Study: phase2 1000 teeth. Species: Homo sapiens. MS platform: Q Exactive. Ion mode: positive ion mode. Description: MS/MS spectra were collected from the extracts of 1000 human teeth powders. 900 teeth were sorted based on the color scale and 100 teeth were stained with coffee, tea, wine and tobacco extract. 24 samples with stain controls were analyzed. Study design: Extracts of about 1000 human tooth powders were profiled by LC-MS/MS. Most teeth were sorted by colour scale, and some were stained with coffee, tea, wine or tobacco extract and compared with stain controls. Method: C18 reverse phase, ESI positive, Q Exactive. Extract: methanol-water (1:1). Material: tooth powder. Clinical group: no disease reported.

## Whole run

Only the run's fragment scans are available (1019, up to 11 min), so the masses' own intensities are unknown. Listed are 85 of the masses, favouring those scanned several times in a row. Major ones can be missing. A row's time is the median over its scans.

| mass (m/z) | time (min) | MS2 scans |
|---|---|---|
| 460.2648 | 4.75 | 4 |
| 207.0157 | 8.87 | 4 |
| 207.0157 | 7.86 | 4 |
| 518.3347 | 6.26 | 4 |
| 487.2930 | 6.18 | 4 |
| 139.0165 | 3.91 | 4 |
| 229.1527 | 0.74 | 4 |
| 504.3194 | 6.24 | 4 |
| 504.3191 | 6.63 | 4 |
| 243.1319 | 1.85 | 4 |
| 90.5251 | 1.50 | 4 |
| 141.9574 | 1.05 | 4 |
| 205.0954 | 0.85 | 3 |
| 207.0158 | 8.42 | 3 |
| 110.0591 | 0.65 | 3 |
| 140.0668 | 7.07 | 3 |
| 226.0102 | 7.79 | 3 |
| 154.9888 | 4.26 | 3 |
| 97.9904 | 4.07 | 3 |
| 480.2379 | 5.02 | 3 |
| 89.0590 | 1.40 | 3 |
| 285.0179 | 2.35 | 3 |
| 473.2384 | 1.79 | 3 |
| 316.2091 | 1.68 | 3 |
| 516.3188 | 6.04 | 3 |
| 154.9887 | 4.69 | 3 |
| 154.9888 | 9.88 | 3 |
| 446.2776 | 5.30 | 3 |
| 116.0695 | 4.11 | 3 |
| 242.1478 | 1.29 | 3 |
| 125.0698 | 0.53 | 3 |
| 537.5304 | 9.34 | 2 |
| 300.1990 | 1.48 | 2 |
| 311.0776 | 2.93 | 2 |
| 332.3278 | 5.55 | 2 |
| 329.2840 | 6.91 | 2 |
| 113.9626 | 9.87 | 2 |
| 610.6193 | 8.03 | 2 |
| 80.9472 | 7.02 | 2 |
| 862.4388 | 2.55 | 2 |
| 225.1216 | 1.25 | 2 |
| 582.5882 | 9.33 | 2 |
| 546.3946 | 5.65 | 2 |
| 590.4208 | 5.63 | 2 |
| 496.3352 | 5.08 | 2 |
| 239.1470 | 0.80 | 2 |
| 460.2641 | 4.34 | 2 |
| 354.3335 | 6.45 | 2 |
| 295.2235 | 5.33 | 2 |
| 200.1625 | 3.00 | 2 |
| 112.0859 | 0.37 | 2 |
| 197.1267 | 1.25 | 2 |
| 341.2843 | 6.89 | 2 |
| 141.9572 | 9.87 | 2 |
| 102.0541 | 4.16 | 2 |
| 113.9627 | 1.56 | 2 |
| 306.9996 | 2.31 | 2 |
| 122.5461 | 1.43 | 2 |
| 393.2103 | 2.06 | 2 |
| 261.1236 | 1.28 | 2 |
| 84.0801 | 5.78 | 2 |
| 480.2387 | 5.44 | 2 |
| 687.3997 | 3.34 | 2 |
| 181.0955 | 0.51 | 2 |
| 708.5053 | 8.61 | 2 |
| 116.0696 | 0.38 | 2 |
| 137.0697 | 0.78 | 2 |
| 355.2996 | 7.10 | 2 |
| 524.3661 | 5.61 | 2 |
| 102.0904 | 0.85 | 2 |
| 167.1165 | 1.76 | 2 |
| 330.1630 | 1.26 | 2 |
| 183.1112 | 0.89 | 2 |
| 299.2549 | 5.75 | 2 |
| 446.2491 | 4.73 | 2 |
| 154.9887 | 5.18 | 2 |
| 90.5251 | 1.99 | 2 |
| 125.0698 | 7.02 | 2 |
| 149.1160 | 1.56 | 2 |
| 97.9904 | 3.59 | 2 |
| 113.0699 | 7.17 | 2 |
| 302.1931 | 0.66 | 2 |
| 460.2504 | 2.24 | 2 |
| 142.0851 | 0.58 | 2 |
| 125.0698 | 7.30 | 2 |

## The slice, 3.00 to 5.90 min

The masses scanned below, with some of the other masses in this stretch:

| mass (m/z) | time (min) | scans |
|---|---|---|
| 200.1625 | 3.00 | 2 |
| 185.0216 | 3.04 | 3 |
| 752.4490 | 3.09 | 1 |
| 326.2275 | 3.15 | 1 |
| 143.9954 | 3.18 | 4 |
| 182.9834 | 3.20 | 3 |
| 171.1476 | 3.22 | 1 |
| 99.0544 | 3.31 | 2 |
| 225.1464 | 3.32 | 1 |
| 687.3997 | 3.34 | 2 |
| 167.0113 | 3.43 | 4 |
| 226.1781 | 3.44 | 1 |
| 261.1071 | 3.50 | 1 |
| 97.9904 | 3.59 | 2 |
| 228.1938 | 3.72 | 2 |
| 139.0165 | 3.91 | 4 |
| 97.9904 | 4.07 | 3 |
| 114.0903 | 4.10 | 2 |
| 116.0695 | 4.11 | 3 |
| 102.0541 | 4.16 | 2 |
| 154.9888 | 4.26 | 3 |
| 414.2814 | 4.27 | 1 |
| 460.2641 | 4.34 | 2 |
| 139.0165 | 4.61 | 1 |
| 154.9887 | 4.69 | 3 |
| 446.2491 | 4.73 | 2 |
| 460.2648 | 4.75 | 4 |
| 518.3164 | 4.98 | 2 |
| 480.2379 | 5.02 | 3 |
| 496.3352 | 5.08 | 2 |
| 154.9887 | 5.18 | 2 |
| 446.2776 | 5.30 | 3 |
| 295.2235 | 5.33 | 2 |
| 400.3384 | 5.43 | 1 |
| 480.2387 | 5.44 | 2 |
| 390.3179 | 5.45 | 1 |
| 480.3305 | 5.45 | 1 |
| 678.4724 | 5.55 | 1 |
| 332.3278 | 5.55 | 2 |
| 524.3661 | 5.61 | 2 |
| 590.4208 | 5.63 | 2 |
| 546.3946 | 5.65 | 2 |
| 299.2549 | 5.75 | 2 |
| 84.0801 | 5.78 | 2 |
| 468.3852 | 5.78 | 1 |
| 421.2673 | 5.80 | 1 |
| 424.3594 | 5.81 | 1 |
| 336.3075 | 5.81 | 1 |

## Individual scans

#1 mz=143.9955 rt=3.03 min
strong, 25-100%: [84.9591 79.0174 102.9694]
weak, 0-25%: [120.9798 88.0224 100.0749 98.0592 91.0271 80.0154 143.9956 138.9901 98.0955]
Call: Likely calcium adduct ion: CaC3H6NO3+.

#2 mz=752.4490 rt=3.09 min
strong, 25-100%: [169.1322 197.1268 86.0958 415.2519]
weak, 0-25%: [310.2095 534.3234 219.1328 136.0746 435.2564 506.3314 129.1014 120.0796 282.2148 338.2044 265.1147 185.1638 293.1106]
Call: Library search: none. No confident formula. Fragments with one fitting formula: 169.1322 C9H17N2O+, 136.0746 C8H10NO+, 86.0958 C5H12N+. Often a marker: 86.0958 (leucine or isoleucine immonium); isomers are possible.

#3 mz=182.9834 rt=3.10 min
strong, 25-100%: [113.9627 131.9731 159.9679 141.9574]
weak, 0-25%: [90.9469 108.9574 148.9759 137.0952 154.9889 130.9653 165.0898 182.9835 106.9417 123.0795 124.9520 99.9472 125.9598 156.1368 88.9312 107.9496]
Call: Likely inorganic or metal-containing ion.

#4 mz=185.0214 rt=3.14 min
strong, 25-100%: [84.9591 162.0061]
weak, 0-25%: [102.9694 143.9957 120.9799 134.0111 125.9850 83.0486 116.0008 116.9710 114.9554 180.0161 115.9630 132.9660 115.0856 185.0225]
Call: Likely calcium adduct ion: CaC5H9N2O3+.

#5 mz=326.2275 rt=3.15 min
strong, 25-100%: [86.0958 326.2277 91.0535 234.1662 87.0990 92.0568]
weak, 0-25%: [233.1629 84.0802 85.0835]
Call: Likely Denatonium, CC[N+](CC)(CC(=O)Nc1c(C)cccc1C)Cc1ccccc1 (C21H29N2O, [M]+). What was isolated is the M+1 isotope of that ion.

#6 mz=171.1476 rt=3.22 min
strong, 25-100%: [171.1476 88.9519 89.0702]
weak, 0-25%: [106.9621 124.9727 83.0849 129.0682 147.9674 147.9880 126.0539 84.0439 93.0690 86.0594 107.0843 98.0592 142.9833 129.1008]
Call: Ion C9H19N2O+, likely [M+H]+ of C9H18N2O; structure open.

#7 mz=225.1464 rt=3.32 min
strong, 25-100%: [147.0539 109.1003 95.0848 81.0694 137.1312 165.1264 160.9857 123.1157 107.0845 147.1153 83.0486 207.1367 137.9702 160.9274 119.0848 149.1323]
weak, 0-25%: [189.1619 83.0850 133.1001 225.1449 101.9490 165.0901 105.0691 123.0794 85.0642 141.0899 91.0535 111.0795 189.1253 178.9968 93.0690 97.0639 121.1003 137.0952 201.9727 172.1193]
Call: Composition C13H21O3+; not identified further.
Fragment ions:
225.1449: C13H21O3+ (precursor)
207.1367: C13H19O2+
189.1253: C13H17O+
165.1264: C11H17O+
165.0901: C10H13O2+
147.1153: C11H15+
141.0899: C8H13O2+
137.1312: C10H17+
137.0952: C9H13O+
133.1001: C10H13+
123.1157: C9H15+
123.0794: C8H11O+
121.1003: C9H13+
119.0848: C9H11+
111.0795: C7H11O+
109.1003: C8H13+
107.0845: C8H11+
105.0691: C8H9+
97.0639: C6H9O+
95.0848: C7H11+
93.0690: C7H9+
91.0535: C7H7+
85.0642: C5H9O+
83.0850: C6H11+
83.0486: C5H7O+
81.0694: C6H9+

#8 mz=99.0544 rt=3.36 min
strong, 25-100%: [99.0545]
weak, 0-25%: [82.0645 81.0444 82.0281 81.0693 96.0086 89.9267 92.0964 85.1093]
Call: Ion C4H7N2O+, likely [M+H]+ of C4H6N2O; structure open.

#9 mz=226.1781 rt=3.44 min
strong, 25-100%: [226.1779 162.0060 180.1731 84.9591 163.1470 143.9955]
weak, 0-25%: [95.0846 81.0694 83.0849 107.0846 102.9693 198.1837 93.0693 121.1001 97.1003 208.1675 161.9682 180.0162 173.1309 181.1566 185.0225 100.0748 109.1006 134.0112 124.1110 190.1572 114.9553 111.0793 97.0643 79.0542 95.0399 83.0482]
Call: Best ion formula, uncertain: C13H24NO2+.
Fragment ions:
226.1779: C13H24NO2+ (precursor)
208.1675: C13H22NO+
198.1837: C12H24NO+
190.1572: C13H20N+
181.1566: C12H21O+
180.1731: C12H22N+
173.1309: C13H17+
163.1470: C12H19+
124.1110: C8H14N+
121.1001: C9H13+
111.0793: C7H11O+
109.1006: C8H13+
107.0846: C8H11+
100.0748: C5H10NO+
97.1003: C7H13+
97.0643: C6H9O+
95.0846: C7H11+
93.0693: C7H9+
83.0849: C6H11+
81.0694: C6H9+

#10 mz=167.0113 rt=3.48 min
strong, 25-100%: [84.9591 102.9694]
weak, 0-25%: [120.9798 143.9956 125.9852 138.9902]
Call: Likely inorganic or metal-containing ion.

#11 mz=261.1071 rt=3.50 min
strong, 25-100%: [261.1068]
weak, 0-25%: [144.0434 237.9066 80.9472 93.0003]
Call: Best ion formula, uncertain: C13H18NaO4+. A better scan would help confirm this.

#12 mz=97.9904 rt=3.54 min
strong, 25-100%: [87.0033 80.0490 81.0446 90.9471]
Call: Likely magnesium adduct ion: MgC2H4NS+. A better scan would help confirm this.

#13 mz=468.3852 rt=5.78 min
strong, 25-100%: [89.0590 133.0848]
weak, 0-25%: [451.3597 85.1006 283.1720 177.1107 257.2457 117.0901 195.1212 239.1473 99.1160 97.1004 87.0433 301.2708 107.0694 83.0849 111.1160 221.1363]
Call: Ion C24H54NO7+, likely [M+NH4]+ of C24H50O7; structure open. Class: Organooxygen compounds.
Ranked candidates for C24H50O7 [M+NH4]+:
0.38 Hexaethylene glycol monododecyl ether, CCCCCCCCCCCCOCCOCCOCCOCCOCCOCCO
0.05 CCCCCCCCCCC(C)OCCOCCOCCOCCOCCOCCO (in silico)
0.57 none of these
Fragment ions:
451.3597: C24H51O7+
283.1720: C12H27O7+
257.2457: C16H33O2+
85.1006: C6H13+

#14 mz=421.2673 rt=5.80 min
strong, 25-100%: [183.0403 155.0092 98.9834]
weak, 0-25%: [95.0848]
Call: Best ion formula, uncertain: C21H42O6P+.
Fragment ions:
183.0403: C5H12O5P+
155.0092: C3H8O5P+
98.9834: H4O4P+

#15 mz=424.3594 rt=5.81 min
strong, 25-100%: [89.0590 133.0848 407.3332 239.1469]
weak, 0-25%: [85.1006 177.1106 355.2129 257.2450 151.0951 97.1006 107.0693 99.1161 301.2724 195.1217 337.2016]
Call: Likely Laureth-5, CCCCCCCCCCCCOCCOCCOCCOCCOCCO or a close isomer (C22H46O6, [M+NH4]+).
Fragment ions:
407.3332: C22H47O6+
239.1469: C10H23O6+
151.0951: C6H15O4+
107.0693: C4H11O3+
97.1006: C7H13+
85.1006: C6H13+

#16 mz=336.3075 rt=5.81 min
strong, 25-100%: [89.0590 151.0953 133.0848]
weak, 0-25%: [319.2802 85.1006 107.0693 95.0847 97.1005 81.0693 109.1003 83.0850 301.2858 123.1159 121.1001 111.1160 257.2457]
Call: Likely Triethylene Glycol Monododecyl Ether, CCCCCCCCCCCCOCCOCCOCCO or a close isomer (C18H38O4, [M+NH4]+). Class: Organooxygen compounds.
Fragment ions:
151.0953: C6H15O4+
109.1003: C8H13+
107.0693: C4H11O3+
97.1005: C7H13+
95.0847: C7H11+
85.1006: C6H13+
81.0693: C6H9+

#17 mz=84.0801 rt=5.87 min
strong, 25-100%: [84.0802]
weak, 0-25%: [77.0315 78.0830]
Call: Best ion formula, uncertain: C5H10N+. Possibly formed in the source.

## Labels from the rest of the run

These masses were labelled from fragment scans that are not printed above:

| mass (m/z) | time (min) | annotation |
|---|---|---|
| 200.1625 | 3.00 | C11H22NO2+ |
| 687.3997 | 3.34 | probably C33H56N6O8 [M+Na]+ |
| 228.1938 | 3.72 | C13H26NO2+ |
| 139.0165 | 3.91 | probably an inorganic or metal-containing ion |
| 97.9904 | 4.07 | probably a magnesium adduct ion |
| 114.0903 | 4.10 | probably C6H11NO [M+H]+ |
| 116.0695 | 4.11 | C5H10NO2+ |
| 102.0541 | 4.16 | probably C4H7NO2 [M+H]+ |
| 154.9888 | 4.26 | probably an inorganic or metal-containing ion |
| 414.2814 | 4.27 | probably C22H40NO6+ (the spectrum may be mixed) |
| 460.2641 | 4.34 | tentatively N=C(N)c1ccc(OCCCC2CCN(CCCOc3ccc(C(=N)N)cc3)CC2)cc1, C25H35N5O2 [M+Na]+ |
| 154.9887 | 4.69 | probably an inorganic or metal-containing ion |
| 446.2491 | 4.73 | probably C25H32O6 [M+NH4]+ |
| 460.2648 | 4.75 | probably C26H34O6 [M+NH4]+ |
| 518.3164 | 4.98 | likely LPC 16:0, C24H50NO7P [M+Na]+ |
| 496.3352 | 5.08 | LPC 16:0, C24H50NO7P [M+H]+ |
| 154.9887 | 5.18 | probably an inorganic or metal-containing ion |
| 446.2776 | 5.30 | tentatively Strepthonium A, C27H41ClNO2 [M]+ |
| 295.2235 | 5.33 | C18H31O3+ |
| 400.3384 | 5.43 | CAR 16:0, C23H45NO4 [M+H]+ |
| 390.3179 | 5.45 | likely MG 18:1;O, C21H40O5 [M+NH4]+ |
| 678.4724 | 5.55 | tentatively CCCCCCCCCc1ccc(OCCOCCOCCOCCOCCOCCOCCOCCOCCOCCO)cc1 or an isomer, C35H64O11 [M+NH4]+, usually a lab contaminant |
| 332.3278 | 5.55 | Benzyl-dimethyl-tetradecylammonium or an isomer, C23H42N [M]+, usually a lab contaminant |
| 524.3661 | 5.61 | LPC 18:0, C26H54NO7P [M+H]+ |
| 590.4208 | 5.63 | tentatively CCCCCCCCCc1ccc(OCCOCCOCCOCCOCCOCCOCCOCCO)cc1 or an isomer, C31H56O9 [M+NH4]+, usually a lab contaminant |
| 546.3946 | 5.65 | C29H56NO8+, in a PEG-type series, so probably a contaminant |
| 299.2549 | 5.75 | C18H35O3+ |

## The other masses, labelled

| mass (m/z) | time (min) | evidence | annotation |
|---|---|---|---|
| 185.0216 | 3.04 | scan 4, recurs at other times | probably a calcium adduct ion (perhaps background, or a peak's tail) |
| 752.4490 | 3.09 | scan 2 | unknown |
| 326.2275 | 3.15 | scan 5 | perhaps an isotope peak of C21H29N2O+ |
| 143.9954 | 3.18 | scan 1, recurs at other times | probably a calcium adduct ion (perhaps background, or a peak's tail) |
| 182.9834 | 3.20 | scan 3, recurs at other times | probably an inorganic or metal-containing ion (perhaps background, or a peak's tail) |
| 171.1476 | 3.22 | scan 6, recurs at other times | probably C9H18N2O [M+H]+ (perhaps background, or a peak's tail) |
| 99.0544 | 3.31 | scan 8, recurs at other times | probably C4H6N2O [M+H]+ (perhaps background, or a peak's tail) |
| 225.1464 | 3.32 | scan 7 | C13H21O3+ |
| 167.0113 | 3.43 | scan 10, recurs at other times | probably an inorganic or metal-containing ion (perhaps background, or a peak's tail) |
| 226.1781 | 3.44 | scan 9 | tentatively C13H24NO2+ |
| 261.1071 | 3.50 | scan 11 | tentatively C13H18NaO4+ |
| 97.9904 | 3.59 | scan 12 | probably a magnesium adduct ion |
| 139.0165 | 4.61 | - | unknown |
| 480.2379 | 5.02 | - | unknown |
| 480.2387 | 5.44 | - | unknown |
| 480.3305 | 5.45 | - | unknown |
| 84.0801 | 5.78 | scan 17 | tentatively C5H10N+ |
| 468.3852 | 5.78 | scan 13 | probably C24H50O7 [M+NH4]+ |
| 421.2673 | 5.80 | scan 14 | tentatively C21H42O6P+ |
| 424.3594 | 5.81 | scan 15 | likely Laureth-5 or an isomer, C22H46O6 [M+NH4]+, usually a lab contaminant |
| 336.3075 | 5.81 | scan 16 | likely Triethylene Glycol Monododecyl Ether or an isomer, C18H38O4 [M+NH4]+, usually a lab contaminant |